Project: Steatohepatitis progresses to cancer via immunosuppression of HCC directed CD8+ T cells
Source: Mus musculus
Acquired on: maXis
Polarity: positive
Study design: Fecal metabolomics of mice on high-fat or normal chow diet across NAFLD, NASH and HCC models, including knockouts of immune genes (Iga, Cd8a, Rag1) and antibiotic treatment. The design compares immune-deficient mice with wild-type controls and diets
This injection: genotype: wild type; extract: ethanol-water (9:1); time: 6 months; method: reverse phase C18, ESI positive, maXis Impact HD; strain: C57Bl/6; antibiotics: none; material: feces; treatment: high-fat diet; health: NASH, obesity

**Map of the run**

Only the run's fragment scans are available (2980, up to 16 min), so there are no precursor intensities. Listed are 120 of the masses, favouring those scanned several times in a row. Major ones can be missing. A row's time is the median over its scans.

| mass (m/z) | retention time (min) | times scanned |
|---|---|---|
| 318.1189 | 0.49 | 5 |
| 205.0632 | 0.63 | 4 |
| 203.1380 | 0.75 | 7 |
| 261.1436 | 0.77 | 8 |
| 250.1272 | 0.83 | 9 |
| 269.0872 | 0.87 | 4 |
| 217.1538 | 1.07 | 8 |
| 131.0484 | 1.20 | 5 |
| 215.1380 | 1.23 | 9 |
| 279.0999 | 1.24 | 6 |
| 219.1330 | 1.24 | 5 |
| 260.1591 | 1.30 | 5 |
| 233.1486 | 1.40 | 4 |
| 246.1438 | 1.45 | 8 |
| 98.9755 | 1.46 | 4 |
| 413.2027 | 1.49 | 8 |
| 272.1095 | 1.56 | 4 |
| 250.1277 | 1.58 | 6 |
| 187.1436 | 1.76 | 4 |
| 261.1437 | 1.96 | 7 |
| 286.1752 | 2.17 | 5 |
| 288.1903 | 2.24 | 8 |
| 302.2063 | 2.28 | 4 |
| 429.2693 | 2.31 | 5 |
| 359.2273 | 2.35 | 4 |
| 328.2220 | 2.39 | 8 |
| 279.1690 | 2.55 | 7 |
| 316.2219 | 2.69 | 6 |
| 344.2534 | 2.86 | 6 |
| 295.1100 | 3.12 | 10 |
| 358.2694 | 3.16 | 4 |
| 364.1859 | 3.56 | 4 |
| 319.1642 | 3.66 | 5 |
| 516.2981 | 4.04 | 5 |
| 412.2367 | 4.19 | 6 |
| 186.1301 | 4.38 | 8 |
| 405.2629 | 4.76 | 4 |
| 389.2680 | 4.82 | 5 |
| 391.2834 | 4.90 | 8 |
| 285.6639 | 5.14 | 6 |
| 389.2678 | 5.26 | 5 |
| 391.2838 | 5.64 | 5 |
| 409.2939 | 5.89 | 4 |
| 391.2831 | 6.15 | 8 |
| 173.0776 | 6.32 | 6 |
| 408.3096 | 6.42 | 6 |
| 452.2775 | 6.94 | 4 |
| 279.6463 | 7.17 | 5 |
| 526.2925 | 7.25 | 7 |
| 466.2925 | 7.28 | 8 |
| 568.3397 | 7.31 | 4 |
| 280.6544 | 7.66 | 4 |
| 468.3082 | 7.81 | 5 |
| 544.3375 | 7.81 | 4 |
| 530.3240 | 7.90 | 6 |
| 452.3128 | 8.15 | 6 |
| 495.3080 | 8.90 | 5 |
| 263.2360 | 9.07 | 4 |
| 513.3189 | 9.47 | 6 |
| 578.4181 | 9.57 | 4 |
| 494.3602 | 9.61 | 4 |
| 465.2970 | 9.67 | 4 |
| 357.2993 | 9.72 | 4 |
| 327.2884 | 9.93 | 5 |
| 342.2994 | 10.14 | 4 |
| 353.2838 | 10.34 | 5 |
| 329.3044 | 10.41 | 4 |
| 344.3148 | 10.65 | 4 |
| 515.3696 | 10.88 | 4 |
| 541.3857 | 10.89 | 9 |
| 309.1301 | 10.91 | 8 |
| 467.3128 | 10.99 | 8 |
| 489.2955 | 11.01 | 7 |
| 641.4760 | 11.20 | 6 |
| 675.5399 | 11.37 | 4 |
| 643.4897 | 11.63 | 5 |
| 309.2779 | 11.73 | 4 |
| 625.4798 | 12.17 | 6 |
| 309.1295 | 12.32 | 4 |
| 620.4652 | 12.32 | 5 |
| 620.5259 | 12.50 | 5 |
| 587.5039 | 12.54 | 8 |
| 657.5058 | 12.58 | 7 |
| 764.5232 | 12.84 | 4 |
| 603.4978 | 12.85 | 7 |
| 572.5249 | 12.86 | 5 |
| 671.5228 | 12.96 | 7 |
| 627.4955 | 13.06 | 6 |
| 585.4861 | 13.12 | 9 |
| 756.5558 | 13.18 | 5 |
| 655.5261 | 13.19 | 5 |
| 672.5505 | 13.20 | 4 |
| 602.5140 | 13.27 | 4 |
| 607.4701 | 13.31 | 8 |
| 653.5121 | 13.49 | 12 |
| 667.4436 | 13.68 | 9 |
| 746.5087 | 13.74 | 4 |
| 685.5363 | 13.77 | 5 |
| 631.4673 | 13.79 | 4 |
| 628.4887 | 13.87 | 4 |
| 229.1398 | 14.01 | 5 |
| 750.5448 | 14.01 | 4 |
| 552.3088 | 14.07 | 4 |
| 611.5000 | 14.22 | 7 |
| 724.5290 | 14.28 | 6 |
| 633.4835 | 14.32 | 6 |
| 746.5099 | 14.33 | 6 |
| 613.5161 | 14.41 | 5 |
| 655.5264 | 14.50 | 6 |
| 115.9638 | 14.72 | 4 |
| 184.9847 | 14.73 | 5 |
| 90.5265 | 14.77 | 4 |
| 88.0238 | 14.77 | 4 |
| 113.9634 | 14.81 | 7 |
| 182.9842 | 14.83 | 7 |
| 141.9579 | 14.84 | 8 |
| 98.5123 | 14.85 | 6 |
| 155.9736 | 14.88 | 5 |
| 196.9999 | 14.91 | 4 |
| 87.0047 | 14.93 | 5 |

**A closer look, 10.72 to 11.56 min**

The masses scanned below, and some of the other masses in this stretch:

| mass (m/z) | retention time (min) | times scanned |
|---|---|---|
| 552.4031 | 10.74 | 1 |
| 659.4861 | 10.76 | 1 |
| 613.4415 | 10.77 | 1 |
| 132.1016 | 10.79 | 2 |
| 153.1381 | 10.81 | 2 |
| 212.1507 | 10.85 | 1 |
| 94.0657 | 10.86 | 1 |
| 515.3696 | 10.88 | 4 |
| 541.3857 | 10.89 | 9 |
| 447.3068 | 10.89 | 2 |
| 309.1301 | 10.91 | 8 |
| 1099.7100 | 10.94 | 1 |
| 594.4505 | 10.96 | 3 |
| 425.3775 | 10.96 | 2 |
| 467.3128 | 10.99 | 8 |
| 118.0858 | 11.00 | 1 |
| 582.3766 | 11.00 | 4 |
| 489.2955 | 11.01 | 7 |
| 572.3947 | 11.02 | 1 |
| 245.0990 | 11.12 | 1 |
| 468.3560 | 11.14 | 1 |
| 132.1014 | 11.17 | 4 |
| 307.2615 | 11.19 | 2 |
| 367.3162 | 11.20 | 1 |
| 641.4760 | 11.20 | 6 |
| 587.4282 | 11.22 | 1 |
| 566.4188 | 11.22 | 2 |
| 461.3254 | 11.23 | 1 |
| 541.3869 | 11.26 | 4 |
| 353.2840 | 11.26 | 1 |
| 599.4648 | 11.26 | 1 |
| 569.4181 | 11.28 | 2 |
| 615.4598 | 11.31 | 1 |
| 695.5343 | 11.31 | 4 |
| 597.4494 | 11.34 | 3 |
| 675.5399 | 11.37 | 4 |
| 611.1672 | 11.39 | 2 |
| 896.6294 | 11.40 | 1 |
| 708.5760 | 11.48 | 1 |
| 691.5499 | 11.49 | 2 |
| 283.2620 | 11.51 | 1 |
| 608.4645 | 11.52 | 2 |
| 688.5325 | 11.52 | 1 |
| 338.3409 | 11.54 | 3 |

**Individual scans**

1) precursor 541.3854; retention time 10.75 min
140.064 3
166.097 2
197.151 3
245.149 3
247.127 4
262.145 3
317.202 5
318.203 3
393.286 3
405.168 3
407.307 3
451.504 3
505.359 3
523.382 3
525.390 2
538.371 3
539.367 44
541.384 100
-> Tentative composition C34H53O5+. This scan alone may not settle the call.

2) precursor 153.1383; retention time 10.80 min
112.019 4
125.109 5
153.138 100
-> Ion formula C9H17N2+; adduct and structure open. This scan alone may not settle the call.

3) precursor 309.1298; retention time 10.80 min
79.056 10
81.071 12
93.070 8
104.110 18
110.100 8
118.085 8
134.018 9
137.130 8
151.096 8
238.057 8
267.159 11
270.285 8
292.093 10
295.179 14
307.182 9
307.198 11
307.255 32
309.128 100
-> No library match. No confident formula. Small ions: 118.085 C5H12NO2+, 93.070 C7H9+, 81.071 C6H9+.

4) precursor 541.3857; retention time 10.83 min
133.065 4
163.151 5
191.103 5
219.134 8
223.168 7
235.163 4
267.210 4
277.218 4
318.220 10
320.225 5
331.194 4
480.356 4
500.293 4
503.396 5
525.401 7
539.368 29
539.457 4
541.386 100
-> Tentative composition C34H53O5+. This scan alone may not settle the call.

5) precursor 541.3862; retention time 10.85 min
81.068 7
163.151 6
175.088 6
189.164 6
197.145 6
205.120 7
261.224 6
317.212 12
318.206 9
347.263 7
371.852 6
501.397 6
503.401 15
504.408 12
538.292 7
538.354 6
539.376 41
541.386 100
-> Tentative composition C34H53O5+. This scan alone may not settle the call.

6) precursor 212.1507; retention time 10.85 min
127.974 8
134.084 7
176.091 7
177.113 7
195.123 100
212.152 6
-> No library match. No confident formula. Losses from the precursor: NH3 to 195.123.

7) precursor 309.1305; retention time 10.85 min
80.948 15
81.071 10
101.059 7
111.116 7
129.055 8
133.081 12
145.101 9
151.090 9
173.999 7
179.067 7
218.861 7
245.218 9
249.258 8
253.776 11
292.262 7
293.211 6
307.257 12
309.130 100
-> Tentative composition C11H21N2O8+. The call may need more than this one scan.

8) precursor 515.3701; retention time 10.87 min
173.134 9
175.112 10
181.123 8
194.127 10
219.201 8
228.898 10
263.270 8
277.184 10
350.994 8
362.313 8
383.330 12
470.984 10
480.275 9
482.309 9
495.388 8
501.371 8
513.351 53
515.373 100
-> Tentative composition C30H52NaO5+. This scan alone may not settle the call.

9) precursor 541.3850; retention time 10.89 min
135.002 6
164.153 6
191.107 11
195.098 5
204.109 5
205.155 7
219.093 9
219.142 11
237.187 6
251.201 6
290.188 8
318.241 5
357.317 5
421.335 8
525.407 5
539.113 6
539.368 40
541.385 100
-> Tentative composition C34H53O5+. This scan alone may not settle the call.

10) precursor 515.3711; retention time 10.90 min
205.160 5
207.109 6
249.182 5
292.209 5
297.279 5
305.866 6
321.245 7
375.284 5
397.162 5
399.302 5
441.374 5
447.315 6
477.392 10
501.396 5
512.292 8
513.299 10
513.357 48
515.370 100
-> Tentative composition C30H52NaO5+. This scan alone may not settle the call.

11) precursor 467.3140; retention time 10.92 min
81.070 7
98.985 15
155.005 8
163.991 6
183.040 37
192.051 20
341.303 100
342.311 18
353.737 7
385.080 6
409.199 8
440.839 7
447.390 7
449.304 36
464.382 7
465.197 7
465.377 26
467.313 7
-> C23H48O7P+; most likely C23H47O7P as [M+H]+. No structure assigned. This scan alone may not settle the call.
Peaks:
  81.070 = C6H9+
  98.985 = H4O4P+
  183.040 = C5H12O5P+
  341.303 = C21H41O3+
  449.304 = C23H46O6P+
  467.313 = precursor
Candidates for C23H47O7P [M+H]+, with the chance of each:
  CCCCCCCCCCCCCCCCCC(=O)OCC(O)COP(=O)(O)OCC (in silico): 0.11
  CCCCCCCCCCCCCCCCCC(=O)OCC(O)COP(=O)(OC)OC (in silico): 0.04
  none of these: 0.85

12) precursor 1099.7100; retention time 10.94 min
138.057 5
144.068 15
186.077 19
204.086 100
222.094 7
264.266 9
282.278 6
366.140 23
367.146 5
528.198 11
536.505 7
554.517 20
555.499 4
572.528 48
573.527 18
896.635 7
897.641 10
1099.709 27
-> Tentative composition C54H103N2O20+.
Peaks:
  186.077 = C8H12NO4+
  204.086 = C8H14NO5+
  264.266 = C18H34N+
  282.278 = C18H36NO+
  366.140 = C14H24NO10+
  896.635 = C46H90NO15+
  897.641 = C47H93O15+
  1099.709 = precursor

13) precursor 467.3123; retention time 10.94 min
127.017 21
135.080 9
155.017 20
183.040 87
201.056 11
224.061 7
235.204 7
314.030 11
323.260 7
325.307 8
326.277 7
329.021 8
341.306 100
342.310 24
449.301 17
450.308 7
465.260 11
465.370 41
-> C23H48O7P+; most likely C23H47O7P as [M+H]+. No structure assigned. This scan alone may not settle the call.
Peaks:
  135.080 = C9H11O+
  183.040 = C5H12O5P+
  235.204 = C16H27O+
  323.260 = C20H35O3+
  325.307 = C21H41O2+
  341.306 = C21H41O3+
  449.301 = C23H46O6P+
Candidates for C23H47O7P [M+H]+, with the chance of each:
  CCCCCCCCCCCCCCCCCC(=O)OCC(O)COP(=O)(O)OCC (in silico): 0.12
  CCCCCCCCCCCCCCCCCC(=O)OCC(O)COP(=O)(OC)OC (in silico): 0.05
  none of these: 0.83

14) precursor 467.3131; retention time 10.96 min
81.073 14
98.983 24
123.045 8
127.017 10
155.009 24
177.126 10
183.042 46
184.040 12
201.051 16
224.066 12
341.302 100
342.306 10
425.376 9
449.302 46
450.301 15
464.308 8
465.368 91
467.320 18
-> C23H48O7P+; most likely C23H47O7P as [M+H]+. No structure assigned. This scan alone may not settle the call.
Peaks:
  98.983 = H4O4P+
  155.009 = C3H8O5P+
  177.126 = C12H17O+
  183.042 = C5H12O5P+
  201.051 = C5H14O6P+
  341.302 = C21H41O3+
  449.302 = C23H46O6P+
Candidates for C23H47O7P [M+H]+, with the chance of each:
  CCCCCCCCCCCCCCCCCC(=O)OCC(O)COP(=O)(O)OCC (in silico): 0.11
  CCCCCCCCCCCCCCCCCC(=O)OCC(O)COP(=O)(OC)OC (in silico): 0.04
  none of these: 0.85

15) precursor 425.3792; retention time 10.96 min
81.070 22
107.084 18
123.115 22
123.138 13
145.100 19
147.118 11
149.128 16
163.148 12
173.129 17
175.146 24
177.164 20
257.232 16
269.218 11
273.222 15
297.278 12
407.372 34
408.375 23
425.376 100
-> Tentative composition C30H49O+.

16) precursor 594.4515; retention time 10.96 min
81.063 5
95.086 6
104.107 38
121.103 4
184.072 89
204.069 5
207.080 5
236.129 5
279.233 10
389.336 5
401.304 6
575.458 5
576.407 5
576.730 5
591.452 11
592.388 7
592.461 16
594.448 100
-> Tentatively the lipid PC O-23:0 (C31H64NO7P, [M+H]+).
Peaks:
  95.086 = C7H11+
  104.107 = C5H14NO+
  184.072 = C5H15NO4P+
  236.129 = C13H18NO3+
  279.233 = C18H31O2+
  594.448 = precursor

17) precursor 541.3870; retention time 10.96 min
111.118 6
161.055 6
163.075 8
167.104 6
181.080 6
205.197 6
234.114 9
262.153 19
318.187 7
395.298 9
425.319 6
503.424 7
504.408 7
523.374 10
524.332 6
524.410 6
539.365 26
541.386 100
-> Tentative composition C34H53O5+. This scan alone may not settle the call.

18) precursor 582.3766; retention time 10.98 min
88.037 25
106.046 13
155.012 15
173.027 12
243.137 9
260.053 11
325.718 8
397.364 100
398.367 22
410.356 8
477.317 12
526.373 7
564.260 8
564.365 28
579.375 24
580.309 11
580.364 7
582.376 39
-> Tentatively the lipid LPS 22:0 (C28H56NO9P, [M+H]+).
Peaks:
  397.364 = C25H49O3+
  477.317 = C28H45O6+
  564.365 = C28H55NO8P+
  582.376 = precursor

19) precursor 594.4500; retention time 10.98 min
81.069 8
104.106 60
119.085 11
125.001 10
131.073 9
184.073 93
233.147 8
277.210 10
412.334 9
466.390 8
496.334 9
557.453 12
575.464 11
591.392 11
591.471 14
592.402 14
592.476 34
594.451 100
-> LPC 23:0, C31H64NO7P, [M+H]+; lysophosphatidylcholine by its class-specific fragments.
Peaks:
  81.069 = C6H9+
  104.106 = C5H14NO+
  119.085 = C9H11+
  184.073 = C5H15NO4P+
  466.390 = C28H52NO4+
  496.334 = C24H51NO7P+
  594.451 = precursor

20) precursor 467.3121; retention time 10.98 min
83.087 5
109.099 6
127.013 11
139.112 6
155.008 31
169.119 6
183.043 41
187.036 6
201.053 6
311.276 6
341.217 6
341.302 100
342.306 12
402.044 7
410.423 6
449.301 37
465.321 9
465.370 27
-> C23H48O7P+; most likely C23H47O7P as [M+H]+. No structure assigned. This scan alone may not settle the call.
Peaks:
  109.099 = C8H13+
  139.112 = C9H15O+
  187.036 = C4H12O6P+
  341.302 = C21H41O3+
  449.301 = C23H46O6P+
Candidates for C23H47O7P [M+H]+, with the chance of each:
  CCCCCCCCCCCCCCCCCC(=O)OCC(O)COP(=O)(O)OCC (in silico): 0.11
  CCCCCCCCCCCCCCCCCC(=O)OCC(O)COP(=O)(OC)OC (in silico): 0.04
  none of these: 0.85

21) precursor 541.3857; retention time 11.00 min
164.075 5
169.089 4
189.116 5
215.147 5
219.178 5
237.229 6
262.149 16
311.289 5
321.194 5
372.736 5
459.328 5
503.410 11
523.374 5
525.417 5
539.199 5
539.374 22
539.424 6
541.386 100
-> Tentative composition C34H53O5+. This scan alone may not settle the call.

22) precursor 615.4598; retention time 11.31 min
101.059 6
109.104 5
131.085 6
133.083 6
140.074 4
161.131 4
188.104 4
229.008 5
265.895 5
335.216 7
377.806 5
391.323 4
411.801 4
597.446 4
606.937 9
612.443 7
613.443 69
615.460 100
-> Tentative composition C36H64NaO6+. This scan alone may not settle the call.

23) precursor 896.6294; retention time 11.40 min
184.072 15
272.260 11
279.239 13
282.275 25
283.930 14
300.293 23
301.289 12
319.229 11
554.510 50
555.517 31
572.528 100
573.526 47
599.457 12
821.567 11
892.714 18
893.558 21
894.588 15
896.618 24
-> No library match. No confident formula. Losses from the precursor: C12H20O10 to 572.528.

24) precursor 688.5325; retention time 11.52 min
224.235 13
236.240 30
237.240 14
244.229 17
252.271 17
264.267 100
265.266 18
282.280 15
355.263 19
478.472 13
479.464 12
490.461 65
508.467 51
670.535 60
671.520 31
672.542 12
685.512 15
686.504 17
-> Tentatively the lipid HexCer 32:1;O3 (C38H73NO9, [M+H]+).
Peaks:
  224.235 = C15H30N+
  264.267 = C18H34N+
  282.280 = C18H36NO+
  355.263 = C24H35O2+
  479.464 = C35H59+
  490.461 = C32H60NO2+
  508.467 = C32H62NO3+

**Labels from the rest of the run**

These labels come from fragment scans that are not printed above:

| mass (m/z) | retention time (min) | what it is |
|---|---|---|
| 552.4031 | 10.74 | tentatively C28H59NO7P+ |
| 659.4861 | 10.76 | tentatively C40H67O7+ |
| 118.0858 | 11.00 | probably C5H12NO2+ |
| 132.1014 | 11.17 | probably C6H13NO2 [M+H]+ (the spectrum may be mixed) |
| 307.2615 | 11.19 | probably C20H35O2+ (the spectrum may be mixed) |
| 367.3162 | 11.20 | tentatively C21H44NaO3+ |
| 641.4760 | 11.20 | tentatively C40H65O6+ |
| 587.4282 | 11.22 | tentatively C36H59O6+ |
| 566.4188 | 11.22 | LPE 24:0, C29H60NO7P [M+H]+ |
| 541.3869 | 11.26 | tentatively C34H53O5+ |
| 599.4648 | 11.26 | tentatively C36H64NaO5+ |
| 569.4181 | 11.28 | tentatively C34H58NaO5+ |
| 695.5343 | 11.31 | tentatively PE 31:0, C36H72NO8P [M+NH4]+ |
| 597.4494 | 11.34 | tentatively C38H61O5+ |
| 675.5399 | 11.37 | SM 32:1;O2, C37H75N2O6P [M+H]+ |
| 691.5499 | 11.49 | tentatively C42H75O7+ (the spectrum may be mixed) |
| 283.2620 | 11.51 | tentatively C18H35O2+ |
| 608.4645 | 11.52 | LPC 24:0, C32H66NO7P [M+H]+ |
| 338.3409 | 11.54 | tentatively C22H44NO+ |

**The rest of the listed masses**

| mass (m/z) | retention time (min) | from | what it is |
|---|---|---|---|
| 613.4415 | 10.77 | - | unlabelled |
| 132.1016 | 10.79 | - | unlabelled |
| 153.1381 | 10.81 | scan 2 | probably C9H17N2+ |
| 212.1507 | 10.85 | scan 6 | unlabelled |
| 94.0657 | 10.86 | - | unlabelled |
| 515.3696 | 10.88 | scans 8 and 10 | tentatively C30H52NaO5+ |
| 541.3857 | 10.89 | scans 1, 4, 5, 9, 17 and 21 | tentatively C34H53O5+ |
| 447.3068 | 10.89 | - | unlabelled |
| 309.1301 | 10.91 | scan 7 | tentatively C11H21N2O8+ |
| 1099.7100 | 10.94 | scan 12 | tentatively C54H103N2O20+ |
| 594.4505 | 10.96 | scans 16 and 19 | LPC 23:0, C31H64NO7P [M+H]+ |
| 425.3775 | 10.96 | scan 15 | tentatively C30H49O+ |
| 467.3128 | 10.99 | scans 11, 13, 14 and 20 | probably C23H47O7P [M+H]+ |
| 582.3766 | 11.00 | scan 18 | tentatively LPS 22:0, C28H56NO9P [M+H]+ |
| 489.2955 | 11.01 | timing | probably [M+Na]+ of the molecule that gives 467.3128 (C23H47O7P) |
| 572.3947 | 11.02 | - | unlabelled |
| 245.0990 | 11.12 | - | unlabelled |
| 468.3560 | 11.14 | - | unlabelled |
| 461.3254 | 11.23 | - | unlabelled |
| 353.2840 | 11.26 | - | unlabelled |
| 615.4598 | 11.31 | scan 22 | tentatively C36H64NaO6+ |
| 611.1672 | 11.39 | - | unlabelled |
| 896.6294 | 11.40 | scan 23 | unlabelled |
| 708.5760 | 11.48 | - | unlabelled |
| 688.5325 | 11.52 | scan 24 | tentatively HexCer 32:1;O3, C38H73NO9 [M+H]+ |

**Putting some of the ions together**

- At 10.99 min, 2 masses probably come from one molecule, C23H47O7P: 467.3128 [M+H]+ and 489.2955 [M+Na]+.